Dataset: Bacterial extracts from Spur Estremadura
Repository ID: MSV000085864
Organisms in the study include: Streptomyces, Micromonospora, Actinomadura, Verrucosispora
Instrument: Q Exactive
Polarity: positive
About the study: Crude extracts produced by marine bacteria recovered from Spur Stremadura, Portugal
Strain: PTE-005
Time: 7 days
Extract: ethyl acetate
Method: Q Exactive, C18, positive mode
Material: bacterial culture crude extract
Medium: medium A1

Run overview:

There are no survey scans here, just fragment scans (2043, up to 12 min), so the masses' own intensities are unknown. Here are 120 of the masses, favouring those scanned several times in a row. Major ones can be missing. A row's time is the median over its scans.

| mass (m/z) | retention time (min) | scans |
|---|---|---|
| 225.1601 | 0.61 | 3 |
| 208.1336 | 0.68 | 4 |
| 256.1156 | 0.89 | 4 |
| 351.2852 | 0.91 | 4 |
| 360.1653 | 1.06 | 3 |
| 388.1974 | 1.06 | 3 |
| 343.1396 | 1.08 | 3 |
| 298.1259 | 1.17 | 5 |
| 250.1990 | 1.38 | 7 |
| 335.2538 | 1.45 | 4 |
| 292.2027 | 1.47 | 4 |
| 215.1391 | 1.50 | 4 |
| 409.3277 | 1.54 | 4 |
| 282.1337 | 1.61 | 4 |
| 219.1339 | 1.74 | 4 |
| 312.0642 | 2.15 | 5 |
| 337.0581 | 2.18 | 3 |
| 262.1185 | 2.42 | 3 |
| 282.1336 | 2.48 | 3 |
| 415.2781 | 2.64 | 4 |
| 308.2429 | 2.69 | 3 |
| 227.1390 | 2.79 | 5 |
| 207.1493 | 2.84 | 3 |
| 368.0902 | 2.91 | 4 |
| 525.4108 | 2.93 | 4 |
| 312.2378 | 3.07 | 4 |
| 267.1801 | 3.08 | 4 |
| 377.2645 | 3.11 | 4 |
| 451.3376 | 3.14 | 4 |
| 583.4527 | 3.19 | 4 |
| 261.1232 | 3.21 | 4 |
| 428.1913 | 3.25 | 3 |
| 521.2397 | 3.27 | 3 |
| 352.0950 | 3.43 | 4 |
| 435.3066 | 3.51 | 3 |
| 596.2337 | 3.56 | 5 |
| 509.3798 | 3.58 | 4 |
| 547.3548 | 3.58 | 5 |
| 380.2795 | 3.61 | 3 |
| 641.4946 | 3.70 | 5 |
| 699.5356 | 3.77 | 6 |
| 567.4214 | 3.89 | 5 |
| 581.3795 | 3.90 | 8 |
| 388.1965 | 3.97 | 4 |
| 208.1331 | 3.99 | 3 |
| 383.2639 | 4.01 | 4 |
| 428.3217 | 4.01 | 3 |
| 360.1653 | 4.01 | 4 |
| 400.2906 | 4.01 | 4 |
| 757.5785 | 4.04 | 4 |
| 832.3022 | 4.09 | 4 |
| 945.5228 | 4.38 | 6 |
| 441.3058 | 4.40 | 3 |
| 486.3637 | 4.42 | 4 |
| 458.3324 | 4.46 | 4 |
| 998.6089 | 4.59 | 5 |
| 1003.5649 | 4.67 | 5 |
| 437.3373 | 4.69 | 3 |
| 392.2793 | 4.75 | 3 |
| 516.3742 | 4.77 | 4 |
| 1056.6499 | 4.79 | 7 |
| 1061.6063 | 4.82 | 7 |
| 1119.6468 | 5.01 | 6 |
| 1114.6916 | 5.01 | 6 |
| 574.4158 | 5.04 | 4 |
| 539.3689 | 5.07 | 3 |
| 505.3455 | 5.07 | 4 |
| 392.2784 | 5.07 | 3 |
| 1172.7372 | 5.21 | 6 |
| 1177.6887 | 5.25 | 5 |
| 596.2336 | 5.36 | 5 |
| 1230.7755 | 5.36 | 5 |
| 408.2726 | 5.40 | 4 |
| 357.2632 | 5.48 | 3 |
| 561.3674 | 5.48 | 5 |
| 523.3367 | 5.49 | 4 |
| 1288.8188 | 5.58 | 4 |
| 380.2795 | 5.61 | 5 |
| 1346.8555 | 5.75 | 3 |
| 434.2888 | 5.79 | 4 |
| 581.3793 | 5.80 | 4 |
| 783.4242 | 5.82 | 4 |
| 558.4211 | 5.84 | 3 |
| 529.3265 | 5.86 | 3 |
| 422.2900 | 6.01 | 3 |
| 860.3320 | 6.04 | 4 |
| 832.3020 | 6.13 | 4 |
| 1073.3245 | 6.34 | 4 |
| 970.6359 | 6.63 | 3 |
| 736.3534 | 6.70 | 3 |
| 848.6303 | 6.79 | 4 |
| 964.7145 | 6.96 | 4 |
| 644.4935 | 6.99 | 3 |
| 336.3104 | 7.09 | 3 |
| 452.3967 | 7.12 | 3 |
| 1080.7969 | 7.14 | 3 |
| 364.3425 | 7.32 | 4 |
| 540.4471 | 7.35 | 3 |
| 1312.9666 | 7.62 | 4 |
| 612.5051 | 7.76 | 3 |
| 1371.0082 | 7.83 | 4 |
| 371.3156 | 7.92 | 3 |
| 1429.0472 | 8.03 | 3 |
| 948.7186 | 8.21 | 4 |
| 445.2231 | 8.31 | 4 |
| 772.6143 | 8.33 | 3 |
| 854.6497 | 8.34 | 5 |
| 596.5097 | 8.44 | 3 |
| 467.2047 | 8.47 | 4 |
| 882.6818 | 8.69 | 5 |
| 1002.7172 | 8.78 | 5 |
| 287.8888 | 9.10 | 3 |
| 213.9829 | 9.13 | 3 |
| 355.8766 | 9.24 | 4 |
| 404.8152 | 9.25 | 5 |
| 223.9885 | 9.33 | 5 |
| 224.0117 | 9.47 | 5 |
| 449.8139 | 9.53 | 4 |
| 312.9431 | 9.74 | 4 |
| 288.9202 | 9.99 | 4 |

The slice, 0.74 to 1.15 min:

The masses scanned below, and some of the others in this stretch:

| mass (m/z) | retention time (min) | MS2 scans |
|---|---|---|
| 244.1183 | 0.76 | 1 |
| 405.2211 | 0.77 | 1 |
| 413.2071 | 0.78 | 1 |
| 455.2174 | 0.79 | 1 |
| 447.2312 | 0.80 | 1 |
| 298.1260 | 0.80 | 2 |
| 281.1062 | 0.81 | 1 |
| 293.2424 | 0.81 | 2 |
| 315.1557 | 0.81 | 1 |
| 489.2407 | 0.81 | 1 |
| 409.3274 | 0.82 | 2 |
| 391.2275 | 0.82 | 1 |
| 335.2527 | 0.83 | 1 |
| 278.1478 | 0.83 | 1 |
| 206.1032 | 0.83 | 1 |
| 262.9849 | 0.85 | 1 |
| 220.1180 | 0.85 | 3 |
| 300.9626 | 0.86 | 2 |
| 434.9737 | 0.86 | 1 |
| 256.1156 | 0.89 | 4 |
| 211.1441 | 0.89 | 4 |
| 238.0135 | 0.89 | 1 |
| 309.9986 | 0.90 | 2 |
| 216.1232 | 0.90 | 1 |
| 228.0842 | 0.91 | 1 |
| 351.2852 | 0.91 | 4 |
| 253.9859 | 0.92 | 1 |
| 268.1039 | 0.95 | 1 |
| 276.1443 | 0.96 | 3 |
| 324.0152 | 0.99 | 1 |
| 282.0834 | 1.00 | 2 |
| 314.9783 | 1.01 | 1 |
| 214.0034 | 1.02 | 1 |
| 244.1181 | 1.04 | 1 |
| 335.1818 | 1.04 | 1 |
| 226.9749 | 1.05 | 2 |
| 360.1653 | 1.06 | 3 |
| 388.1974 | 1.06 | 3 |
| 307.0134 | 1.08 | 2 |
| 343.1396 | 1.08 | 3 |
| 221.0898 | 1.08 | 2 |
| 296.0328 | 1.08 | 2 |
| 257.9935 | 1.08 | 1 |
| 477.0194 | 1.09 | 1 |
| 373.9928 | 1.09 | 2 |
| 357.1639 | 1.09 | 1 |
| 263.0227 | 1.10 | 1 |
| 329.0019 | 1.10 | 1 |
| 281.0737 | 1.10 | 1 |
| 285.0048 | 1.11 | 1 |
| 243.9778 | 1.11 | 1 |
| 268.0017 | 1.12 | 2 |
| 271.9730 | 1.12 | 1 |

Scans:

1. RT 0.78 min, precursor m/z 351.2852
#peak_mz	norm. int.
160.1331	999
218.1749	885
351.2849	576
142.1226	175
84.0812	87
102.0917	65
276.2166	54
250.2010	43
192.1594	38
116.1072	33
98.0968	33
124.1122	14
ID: [M+H]+ of C17H38N2O5; best candidate, uncertain: CC(O)COC(C)CN(CCN(CC(C)O)CC(C)O)CC(C)O. Confidence 0.62.
Fragment ions: 351.2849 precursor | 276.2166 C14H30NO4+ | 250.2010 C12H28NO4+ | 218.1749 C11H24NO3+ | 160.1331 C8H18NO2+ | 142.1226 C8H16NO+ | 102.0917 C5H12NO+ | 84.0812 C5H10N+
Possible structures for C17H38N2O5 [M+H]+ (probability): 0.62 CC(O)COC(C)CN(CCN(CC(C)O)CC(C)O)CC(C)O | 0.38 something else

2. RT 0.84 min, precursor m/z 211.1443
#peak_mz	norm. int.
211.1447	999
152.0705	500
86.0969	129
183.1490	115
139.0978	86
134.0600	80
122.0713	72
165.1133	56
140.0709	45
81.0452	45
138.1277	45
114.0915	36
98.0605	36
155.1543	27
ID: C11H19N2O2+; most likely C11H18N2O2 as [M+H]+. No structure assigned. Confidence 0.97. Likely class: Carboxylic acids and derivatives.
Fragment ions: 211.1447 precursor | 183.1490 C10H19N2O+ | 155.1543 C9H19N2+ | 152.0705 C8H10NO2+ | 140.0709 C7H10NO2+ | 138.1277 C9H16N+ | 134.0600 C8H8NO+ | 114.0915 C6H12NO+ | 98.0605 C5H8NO+ | 86.0969 C5H12N+ | 81.0452 C4H5N2+
Possible structures for C11H18N2O2 [M+H]+ (probability): 0.36 Cyclo(proline-leucine), CC(C)CC1NC(=O)C2CCCN2C1=O | 0.64 something else

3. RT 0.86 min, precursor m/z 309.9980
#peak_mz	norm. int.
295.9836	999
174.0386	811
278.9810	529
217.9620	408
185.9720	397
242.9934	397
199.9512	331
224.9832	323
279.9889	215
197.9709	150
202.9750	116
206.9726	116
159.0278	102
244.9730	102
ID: Likely inorganic or metal-containing ion. Confidence 0.80.

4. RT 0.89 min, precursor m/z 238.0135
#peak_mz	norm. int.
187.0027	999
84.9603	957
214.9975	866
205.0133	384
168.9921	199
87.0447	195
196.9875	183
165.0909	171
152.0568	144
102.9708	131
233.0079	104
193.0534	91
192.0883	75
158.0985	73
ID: By mass alone: 87.0447 C4H7O2+.

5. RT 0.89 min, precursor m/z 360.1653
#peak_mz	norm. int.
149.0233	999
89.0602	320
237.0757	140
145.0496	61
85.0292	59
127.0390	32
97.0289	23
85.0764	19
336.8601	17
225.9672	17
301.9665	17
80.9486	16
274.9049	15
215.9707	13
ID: [M+NH4]+ of C16H22O8; a weak lead is bis[2-(2-hydroxyethoxy)ethyl] benzene-1,2-dicarboxylate, O=C(OCCOCCO)c1ccccc1C(=O)OCCOCCO or something close to it. Confidence 0.52. Likely class: Benzene and substituted derivatives.
Fragment ions: 149.0233 C8H5O3+ | 145.0496 C6H9O4+ | 89.0602 C4H9O2+ | 85.0292 C4H5O2+
Possible structures for C16H22O8 [M+NH4]+ (probability): 0.27 bis[2-(2-hydroxyethoxy)ethyl] benzene-1,2-dicarboxylate, O=C(OCCOCCO)c1ccccc1C(=O)OCCOCCO | 0.73 something else

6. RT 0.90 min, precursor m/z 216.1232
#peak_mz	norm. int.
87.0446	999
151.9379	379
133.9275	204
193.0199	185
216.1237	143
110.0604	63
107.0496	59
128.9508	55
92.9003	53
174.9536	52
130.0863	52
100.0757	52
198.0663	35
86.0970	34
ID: Composition C10H18NO4+; not identified further. Confidence 0.97.
Fragment ions: 216.1237 precursor | 130.0863 C6H12NO2+ | 110.0604 C6H8NO+ | 107.0496 C7H7O+ | 100.0757 C5H10NO+ | 87.0446 C4H7O2+

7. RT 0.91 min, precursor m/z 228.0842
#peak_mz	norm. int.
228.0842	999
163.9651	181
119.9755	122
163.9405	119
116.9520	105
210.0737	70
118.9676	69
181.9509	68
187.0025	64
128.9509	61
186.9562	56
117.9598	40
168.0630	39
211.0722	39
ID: Composition C8H15NNaO5+; not identified further. This ion alone may not settle the call.

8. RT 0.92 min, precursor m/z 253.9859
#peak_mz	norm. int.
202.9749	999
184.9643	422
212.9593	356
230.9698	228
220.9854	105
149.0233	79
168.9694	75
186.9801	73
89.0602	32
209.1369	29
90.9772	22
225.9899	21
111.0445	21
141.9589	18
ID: Likely inorganic or metal-containing ion. Confidence 0.80.

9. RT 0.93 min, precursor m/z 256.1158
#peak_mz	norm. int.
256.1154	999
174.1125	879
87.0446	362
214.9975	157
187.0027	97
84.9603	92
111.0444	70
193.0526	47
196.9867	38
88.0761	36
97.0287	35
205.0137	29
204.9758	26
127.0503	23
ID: [M+Na]+ of C10H19NO5; best candidate, uncertain: 2-[2-acetyloxyethyl(2-hydroxyethyl)amino]ethyl acetate, CC(=O)OCCN(CCO)CCOC(C)=O. Confidence 0.59. Likely class: Carboxylic acids and derivatives. This ion alone may not settle the call.
Fragment ions: 256.1154 precursor | 174.1125 C8H16NO3+ | 111.0444 C6H7O2+ | 97.0287 C5H5O2+ | 88.0761 C4H10NO+ | 87.0446 C4H7O2+

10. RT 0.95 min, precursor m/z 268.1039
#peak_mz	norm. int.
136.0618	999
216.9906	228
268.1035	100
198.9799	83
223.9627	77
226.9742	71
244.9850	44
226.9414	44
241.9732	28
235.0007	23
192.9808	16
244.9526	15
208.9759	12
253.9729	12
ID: [M+H]+ of C10H13N5O4; a weak lead is Adenosine, Nc1ncnc2c1ncn2C1OC(CO)C(O)C1O or something close to it. Confidence 0.55. Likely class: Purine nucleosides. A better scan would help confirm this.
Fragment ions: 268.1035 precursor | 136.0618 C5H6N5+
Possible structures for C10H13N5O4 [M+H]+ (probability): 0.24 Adenosine, Nc1ncnc2c1ncn2C1OC(CO)C(O)C1O | 0.03 2-(hydroxymethyl)-5-(2-imino-1H-purin-9-yl)oxolane-3,4-diol, N=c1nc2c(c[nH]1)ncn2C1OC(CO)C(O)C1O | 0.03 2-(6-aminopurin-9-yl)oxane-3,4,5-triol, Nc1ncnc2c1ncn2C1OCC(O)C(O)C1O | 0.70 something else

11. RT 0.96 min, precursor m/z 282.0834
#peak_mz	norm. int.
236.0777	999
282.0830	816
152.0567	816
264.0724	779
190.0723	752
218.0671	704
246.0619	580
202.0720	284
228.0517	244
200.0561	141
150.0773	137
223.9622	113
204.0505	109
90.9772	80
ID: C10H12N5O5+; most likely C10H11N5O5 as [M+H]+. No structure assigned. Confidence 0.97. Likely class: Carboxylic acids and derivatives.
Fragment ions: 282.0830 precursor | 264.0724 C10H10N5O4+ | 246.0619 C10H8N5O3+ | 236.0777 C9H10N5O3+ | 228.0517 C10H6N5O2+ | 218.0671 C9H8N5O2+ | 190.0723 C8H8N5O+ | 152.0567 C5H6N5O+ | 150.0773 C6H8N5+
Possible structures for C10H11N5O5 [M+H]+ (probability): 0.44 2-[(6-oxo-1,7-dihydropurin-2-yl)amino]pentanedioic acid, O=C(O)CCC(Nc1nc2nc[nH]c2c(=O)[nH]1)C(=O)O | 0.13 Nc1nc2c(nc3n2C2OC(C3O)C(O)C2O)c(=O)[nH]1 | 0.43 something else

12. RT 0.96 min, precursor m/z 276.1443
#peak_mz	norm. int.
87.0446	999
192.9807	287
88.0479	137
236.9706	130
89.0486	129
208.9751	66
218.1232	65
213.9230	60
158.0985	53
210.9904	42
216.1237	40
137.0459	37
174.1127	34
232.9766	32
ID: Best ion formula, uncertain: C12H22NO6+. Confidence 0.84. Likely class: Carboxylic acids and derivatives.
Fragment ions: 216.1237 C10H18NO4+ | 87.0446 C4H7O2+

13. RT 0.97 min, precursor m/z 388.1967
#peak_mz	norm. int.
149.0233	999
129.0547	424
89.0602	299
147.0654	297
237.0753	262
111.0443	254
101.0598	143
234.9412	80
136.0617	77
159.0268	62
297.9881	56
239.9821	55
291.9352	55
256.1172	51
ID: C18H30NO8+; most likely C18H26O8 as [M+NH4]+. No structure assigned. A better scan would help confirm this. Confidence 0.72.
Fragment ions: 149.0233 C8H5O3+ | 147.0654 C6H11O4+ | 129.0547 C6H9O3+ | 111.0443 C6H7O2+ | 101.0598 C5H9O2+ | 89.0602 C4H9O2+

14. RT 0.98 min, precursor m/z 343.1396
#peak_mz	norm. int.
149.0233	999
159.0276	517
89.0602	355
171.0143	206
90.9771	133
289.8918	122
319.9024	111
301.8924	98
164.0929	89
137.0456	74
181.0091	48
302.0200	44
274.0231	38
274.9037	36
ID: Comes out with scan 5, and together they fit one molecule, C16H22O8, as [M+NH4]+ there and [M+H]+ here. [M+H]+ of C16H22O8; a weak lead is bis[2-(2-hydroxyethoxy)ethyl] benzene-1,2-dicarboxylate, O=C(OCCOCCO)c1ccccc1C(=O)OCCOCCO or something close to it. Confidence 0.51. Likely class: Benzene and substituted derivatives.
Fragment ions: 149.0233 C8H5O3+ | 137.0456 C4H9O5+ | 89.0602 C4H9O2+
Possible structures for C16H22O8 [M+H]+ (probability): 0.36 bis[2-(2-hydroxyethoxy)ethyl] benzene-1,2-dicarboxylate, O=C(OCCOCCO)c1ccccc1C(=O)OCCOCCO | 0.64 something else

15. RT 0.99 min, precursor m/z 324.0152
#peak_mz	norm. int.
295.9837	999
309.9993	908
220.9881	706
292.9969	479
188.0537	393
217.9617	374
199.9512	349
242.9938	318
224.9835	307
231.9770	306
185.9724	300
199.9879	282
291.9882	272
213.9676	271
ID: Losses from the precursor: C2H4 to 295.9837.

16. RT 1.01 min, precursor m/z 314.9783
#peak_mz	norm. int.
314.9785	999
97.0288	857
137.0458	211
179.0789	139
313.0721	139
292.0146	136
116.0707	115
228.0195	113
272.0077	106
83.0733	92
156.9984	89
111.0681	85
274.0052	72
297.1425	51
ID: By mass alone: 97.0288 C5H5O2+.

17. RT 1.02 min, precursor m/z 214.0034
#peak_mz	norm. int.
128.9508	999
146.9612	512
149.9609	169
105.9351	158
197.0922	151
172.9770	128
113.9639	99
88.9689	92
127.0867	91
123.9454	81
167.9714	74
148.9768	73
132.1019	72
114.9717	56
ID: Likely inorganic or metal-containing ion. Confidence 0.80.

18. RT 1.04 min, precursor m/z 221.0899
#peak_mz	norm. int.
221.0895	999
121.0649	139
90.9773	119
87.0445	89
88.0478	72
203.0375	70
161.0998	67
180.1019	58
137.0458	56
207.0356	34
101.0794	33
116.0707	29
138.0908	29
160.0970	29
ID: By mass alone: 160.0970 C7H14NO3+, 121.0649 C8H9O+, 116.0707 C5H10NO2+, 87.0445 C4H7O2+.

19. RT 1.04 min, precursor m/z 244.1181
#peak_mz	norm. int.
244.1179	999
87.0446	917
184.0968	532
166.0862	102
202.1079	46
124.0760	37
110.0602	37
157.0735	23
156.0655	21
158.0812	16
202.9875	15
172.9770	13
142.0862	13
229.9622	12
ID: Losses from the precursor: C2H4O2 to 184.0968. Ranked ion formulas (unconfirmed): C11H18NO5+ 0.87. The first would be C11H17NO5 as [M+H]+. Assuming C11H18NO5+: fragments: 202.1079 C9H16NO4+, 184.0968 C9H14NO3+, 166.0862 C9H12NO2+, 124.0760 C7H10NO+, 110.0602 C6H8NO+, 87.0446 C4H7O2+.

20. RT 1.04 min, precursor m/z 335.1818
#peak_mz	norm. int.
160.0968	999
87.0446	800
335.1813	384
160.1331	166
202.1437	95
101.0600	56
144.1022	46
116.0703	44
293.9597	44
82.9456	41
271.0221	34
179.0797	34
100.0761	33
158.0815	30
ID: By mass alone: 160.1331 C8H18NO2+, 160.0968 C7H14NO3+, 101.0600 C5H9O2+, 87.0446 C4H7O2+. Ranked ion formulas (unconfirmed): C14H27N2O7+ 0.15.

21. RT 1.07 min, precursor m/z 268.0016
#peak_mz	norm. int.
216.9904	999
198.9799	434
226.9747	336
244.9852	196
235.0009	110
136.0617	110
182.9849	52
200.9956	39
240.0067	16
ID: Best ion formula, uncertain: C11H7ClNO5+.

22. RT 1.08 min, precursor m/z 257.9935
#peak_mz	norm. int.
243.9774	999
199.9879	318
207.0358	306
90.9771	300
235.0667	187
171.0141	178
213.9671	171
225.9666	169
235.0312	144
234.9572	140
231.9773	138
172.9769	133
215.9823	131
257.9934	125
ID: Reads as iron adduct ion (FeC8H9N3O2Na+). Confidence 0.89.

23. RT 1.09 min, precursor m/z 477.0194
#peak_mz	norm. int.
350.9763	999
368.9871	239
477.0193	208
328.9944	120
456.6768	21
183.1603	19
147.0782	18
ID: Likely inorganic or metal-containing ion. Confidence 0.80.

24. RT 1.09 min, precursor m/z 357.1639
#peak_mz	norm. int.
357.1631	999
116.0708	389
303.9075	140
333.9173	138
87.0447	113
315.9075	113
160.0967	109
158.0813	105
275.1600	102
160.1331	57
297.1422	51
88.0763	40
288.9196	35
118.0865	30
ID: Losses from the precursor: C2H4O2 to 297.1422. By mass alone: 160.1331 C8H18NO2+, 160.0967 C7H14NO3+, 158.0813 C7H12NO3+, 118.0865 C5H12NO2+, 116.0708 C5H10NO2+, 88.0763 C4H10NO+, 87.0447 C4H7O2+.

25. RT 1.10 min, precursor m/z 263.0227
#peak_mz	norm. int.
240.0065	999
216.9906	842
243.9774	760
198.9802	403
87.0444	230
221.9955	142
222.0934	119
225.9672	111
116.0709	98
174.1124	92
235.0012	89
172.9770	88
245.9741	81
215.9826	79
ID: Likely metal adduct ion. Confidence 0.61.

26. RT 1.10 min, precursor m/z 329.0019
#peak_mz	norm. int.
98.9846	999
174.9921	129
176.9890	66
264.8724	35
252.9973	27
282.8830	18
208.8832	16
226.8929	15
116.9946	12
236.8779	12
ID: C10H14KN2O4S2+; most likely C10H14N2O4S2 as [M+K]+. No structure assigned. Confidence 1.00. Likely class: Benzene and substituted derivatives.
Fragment ions: 176.9890 C6H6KN2S+ | 98.9846 C2H4KO2+

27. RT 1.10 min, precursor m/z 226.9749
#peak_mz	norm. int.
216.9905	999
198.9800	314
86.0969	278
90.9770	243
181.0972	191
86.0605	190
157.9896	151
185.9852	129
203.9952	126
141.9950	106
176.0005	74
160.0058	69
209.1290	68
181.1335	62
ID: Likely metal adduct ion. Confidence 0.68.

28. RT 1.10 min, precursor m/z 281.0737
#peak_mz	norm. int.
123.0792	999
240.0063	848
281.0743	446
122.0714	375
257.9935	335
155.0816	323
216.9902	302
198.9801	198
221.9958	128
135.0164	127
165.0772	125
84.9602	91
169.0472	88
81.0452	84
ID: Losses from the precursor: C6H10O4 to 135.0164. By mass alone: 155.0816 C7H11N2O2+, 81.0452 C4H5N2+.

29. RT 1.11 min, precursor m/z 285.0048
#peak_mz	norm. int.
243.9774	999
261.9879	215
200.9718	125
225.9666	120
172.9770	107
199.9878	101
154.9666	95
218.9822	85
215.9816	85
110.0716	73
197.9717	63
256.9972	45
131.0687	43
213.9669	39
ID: Likely inorganic or metal-containing ion. Confidence 0.80.

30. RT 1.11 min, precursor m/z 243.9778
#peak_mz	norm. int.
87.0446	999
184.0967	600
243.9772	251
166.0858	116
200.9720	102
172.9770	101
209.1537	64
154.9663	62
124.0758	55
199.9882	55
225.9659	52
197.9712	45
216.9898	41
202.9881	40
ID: Likely inorganic or metal-containing ion. A better scan would help confirm this. Confidence 0.78.

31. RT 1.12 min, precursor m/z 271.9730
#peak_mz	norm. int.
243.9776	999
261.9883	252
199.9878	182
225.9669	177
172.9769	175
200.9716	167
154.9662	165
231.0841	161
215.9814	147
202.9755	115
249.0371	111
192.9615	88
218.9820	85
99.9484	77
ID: Likely inorganic or metal-containing ion. Confidence 0.80.

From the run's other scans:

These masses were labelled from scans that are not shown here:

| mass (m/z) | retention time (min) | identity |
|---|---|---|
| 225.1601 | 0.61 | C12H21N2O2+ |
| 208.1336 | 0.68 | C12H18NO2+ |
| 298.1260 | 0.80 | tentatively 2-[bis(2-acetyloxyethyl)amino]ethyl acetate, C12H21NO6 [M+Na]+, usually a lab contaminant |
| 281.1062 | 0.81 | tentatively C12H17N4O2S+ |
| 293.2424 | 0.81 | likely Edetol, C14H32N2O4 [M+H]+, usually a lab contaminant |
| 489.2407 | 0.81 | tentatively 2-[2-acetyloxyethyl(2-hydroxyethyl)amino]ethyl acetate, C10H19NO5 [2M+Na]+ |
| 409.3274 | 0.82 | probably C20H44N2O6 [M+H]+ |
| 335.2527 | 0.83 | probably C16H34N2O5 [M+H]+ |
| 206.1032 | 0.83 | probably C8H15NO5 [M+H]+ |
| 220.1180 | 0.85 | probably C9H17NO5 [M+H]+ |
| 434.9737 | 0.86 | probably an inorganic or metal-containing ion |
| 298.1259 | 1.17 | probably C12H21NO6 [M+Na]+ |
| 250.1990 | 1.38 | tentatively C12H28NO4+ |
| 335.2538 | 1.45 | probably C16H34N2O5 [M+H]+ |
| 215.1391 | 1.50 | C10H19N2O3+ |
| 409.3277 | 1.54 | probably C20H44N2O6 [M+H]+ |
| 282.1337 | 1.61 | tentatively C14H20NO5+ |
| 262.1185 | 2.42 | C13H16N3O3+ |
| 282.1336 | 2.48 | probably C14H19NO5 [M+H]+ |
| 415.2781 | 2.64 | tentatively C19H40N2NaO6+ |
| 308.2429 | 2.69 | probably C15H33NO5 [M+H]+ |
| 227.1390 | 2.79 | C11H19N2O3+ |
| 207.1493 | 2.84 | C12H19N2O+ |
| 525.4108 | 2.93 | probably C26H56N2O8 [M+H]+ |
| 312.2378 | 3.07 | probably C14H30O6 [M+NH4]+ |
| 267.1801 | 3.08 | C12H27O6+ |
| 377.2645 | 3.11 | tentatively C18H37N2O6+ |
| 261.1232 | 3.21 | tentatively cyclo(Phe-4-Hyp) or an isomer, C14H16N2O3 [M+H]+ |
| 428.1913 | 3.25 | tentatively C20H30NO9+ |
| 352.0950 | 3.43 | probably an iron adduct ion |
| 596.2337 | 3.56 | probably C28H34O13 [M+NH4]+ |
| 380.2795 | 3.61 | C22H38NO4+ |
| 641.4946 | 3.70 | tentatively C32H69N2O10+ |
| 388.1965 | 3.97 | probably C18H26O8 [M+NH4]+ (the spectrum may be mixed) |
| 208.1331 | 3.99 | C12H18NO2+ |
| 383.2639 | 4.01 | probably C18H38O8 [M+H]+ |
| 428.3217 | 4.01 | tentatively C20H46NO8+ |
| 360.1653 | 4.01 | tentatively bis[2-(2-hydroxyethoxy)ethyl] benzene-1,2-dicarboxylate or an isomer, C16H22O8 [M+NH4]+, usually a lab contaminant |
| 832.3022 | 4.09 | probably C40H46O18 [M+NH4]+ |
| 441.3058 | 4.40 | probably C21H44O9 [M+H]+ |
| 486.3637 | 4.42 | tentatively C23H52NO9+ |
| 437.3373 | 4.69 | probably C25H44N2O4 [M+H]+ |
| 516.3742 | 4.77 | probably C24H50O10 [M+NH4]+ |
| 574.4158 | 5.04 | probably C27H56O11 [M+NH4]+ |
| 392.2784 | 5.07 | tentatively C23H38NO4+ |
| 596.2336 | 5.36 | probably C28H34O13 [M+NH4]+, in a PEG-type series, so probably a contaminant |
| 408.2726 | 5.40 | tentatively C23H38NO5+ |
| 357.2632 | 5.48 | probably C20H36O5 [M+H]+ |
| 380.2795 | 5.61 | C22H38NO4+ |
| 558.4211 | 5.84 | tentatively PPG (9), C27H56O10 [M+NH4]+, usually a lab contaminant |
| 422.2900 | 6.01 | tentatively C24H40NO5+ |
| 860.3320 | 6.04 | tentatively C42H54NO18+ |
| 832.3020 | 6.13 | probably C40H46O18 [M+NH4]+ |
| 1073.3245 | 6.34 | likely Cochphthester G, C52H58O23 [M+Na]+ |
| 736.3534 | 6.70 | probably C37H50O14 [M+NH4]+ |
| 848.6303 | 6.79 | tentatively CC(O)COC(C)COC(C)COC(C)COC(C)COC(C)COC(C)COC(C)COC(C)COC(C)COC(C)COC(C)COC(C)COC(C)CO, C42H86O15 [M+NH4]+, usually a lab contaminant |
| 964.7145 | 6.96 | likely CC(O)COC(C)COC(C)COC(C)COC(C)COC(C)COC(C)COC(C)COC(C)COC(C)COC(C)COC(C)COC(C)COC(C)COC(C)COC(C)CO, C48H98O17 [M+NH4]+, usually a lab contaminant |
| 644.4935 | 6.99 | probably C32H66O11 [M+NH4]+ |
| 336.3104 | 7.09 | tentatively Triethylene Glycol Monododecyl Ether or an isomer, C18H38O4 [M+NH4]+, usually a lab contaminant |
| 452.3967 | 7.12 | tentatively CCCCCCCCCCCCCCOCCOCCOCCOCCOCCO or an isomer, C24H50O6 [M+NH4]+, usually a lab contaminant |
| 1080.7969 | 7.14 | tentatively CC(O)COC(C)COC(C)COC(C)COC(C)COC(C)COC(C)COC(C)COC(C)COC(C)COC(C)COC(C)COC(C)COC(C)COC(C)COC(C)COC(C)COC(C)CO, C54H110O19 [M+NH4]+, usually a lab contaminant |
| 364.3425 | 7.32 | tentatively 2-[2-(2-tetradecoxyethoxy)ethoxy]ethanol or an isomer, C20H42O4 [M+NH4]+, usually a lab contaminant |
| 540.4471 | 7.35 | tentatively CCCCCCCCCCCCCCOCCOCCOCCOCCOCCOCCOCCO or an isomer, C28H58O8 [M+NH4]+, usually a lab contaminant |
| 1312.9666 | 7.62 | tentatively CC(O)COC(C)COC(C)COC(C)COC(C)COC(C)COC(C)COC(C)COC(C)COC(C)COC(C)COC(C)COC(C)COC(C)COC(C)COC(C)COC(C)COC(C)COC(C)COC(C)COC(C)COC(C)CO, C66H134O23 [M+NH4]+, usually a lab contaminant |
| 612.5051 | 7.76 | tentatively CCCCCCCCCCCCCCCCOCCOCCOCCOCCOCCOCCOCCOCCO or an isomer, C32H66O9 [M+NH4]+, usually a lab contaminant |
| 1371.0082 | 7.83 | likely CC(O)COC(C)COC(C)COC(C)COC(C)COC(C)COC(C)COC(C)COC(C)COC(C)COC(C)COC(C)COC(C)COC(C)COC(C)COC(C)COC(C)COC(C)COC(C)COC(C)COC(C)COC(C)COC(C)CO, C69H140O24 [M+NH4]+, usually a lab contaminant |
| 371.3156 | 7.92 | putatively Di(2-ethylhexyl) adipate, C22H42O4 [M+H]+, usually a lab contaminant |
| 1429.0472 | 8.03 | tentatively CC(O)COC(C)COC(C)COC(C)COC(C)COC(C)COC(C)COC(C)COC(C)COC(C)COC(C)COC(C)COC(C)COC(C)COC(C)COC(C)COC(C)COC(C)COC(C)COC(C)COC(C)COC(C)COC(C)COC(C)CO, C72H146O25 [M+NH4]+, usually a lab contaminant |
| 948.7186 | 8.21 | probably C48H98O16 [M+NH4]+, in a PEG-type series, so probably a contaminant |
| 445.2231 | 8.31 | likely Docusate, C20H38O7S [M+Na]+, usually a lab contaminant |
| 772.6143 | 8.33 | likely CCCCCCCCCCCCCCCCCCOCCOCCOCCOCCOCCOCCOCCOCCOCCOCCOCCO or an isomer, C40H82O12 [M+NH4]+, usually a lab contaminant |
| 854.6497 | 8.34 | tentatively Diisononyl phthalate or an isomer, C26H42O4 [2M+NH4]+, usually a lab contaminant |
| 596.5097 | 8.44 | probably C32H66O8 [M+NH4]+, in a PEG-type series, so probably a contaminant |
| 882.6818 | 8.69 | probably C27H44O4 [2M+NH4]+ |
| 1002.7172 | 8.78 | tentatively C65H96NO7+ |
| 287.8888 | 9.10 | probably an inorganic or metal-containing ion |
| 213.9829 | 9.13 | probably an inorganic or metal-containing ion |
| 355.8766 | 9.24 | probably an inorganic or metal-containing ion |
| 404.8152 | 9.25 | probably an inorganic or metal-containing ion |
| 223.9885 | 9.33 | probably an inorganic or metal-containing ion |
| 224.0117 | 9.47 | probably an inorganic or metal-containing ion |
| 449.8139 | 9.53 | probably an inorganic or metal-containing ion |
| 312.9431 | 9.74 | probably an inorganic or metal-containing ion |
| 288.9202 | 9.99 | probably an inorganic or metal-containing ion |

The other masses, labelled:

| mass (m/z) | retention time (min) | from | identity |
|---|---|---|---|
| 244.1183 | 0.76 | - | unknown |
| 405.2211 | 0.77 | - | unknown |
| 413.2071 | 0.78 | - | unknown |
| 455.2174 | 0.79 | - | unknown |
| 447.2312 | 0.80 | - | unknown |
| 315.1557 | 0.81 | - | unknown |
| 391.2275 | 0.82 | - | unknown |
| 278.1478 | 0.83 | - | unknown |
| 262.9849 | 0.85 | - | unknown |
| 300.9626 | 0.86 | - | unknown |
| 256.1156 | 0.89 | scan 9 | tentatively 2-[2-acetyloxyethyl(2-hydroxyethyl)amino]ethyl acetate, C10H19NO5 [M+Na]+ |
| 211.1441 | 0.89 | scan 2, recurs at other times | probably C11H18N2O2 [M+H]+ (perhaps background, or a peak's tail) |
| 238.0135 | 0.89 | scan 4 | unknown |
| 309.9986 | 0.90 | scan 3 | probably an inorganic or metal-containing ion |
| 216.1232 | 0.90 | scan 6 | C10H18NO4+ |
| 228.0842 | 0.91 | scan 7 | probably C8H15NNaO5+ |
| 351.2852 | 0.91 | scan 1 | tentatively CC(O)COC(C)CN(CCN(CC(C)O)CC(C)O)CC(C)O, C17H38N2O5 [M+H]+, usually a lab contaminant |
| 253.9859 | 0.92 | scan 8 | probably an inorganic or metal-containing ion |
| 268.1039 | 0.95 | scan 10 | tentatively Adenosine or an isomer, C10H13N5O4 [M+H]+ |
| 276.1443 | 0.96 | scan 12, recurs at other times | tentatively C12H22NO6+ (perhaps background, or a peak's tail) |
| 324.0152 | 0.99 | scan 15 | unknown |
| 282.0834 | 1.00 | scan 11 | probably C10H11N5O5 [M+H]+ |
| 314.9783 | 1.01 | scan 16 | unknown |
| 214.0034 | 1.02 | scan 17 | probably an inorganic or metal-containing ion |
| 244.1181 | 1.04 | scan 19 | unknown |
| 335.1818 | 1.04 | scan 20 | unknown |
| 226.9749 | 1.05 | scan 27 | probably a metal adduct ion |
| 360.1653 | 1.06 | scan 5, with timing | probably [M+NH4]+ of the molecule that gives 343.1396 (C16H22O8), usually a lab contaminant |
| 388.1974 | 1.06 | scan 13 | probably C18H26O8 [M+NH4]+ |
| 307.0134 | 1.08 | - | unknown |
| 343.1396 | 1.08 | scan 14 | tentatively bis[2-(2-hydroxyethoxy)ethyl] benzene-1,2-dicarboxylate or an isomer, C16H22O8 [M+H]+, usually a lab contaminant |
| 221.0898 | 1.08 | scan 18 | unknown |
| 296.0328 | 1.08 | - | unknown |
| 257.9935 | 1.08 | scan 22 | probably an iron adduct ion |
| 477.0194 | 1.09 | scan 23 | probably an inorganic or metal-containing ion |
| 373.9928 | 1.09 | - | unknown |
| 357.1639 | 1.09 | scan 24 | unknown |
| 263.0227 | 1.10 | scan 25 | probably a metal adduct ion |
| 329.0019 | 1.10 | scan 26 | probably C10H14N2O4S2 [M+K]+ |
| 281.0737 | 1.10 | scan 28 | unknown |
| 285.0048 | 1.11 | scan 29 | probably an inorganic or metal-containing ion |
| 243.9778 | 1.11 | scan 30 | probably an inorganic or metal-containing ion |
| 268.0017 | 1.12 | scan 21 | tentatively C11H7ClNO5+ |
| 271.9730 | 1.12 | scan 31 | probably an inorganic or metal-containing ion |
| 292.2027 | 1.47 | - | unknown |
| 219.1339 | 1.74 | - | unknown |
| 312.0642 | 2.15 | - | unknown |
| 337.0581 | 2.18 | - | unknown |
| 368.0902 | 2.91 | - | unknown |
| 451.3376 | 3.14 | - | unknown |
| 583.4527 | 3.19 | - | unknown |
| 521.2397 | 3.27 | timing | probably [2M+H]+ of the molecule that gives 261.1232 (tentatively cyclo(Phe-4-Hyp) or an isomer) |
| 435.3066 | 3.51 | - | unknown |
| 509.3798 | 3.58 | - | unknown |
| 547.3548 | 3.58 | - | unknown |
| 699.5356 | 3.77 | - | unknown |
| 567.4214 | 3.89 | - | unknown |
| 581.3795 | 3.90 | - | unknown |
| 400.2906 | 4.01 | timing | probably [M+NH4]+ of the molecule that gives 383.2639 (C18H38O8) |
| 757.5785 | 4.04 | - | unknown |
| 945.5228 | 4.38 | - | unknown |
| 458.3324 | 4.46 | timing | probably [M+NH4]+ of the molecule that gives 441.3058 (C21H44O9) |
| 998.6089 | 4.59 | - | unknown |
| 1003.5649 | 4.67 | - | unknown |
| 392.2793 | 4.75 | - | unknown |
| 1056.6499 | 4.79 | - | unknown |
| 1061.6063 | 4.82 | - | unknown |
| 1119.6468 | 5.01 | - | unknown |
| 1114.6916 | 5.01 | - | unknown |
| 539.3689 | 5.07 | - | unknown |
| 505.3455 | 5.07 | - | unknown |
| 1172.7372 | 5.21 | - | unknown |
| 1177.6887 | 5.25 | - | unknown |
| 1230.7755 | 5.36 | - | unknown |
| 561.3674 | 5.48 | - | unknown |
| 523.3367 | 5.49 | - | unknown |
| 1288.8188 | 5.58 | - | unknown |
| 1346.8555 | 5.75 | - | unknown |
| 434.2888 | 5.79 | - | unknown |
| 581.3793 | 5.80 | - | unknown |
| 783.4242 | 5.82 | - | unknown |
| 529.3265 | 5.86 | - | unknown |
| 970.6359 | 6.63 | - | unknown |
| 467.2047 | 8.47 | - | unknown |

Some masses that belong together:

- At 1.08 min, 2 masses probably come from one molecule, tentatively bis[2-(2-hydroxyethoxy)ethyl] benzene-1,2-dicarboxylate or an isomer (C16H22O8), usually a lab contaminant: 343.1396 [M+H]+ and 360.1653 [M+NH4]+.
- At 3.21 min, 2 masses probably come from one molecule, tentatively cyclo(Phe-4-Hyp) or an isomer (C14H16N2O3): 261.1232 [M+H]+ and 521.2397 [2M+H]+.
- At 4.01 min, 2 masses probably come from one molecule, C18H38O8: 383.2639 [M+H]+ and 400.2906 [M+NH4]+.
- At 4.40 min, 2 masses probably come from one molecule, C21H44O9: 441.3058 [M+H]+ and 458.3324 [M+NH4]+.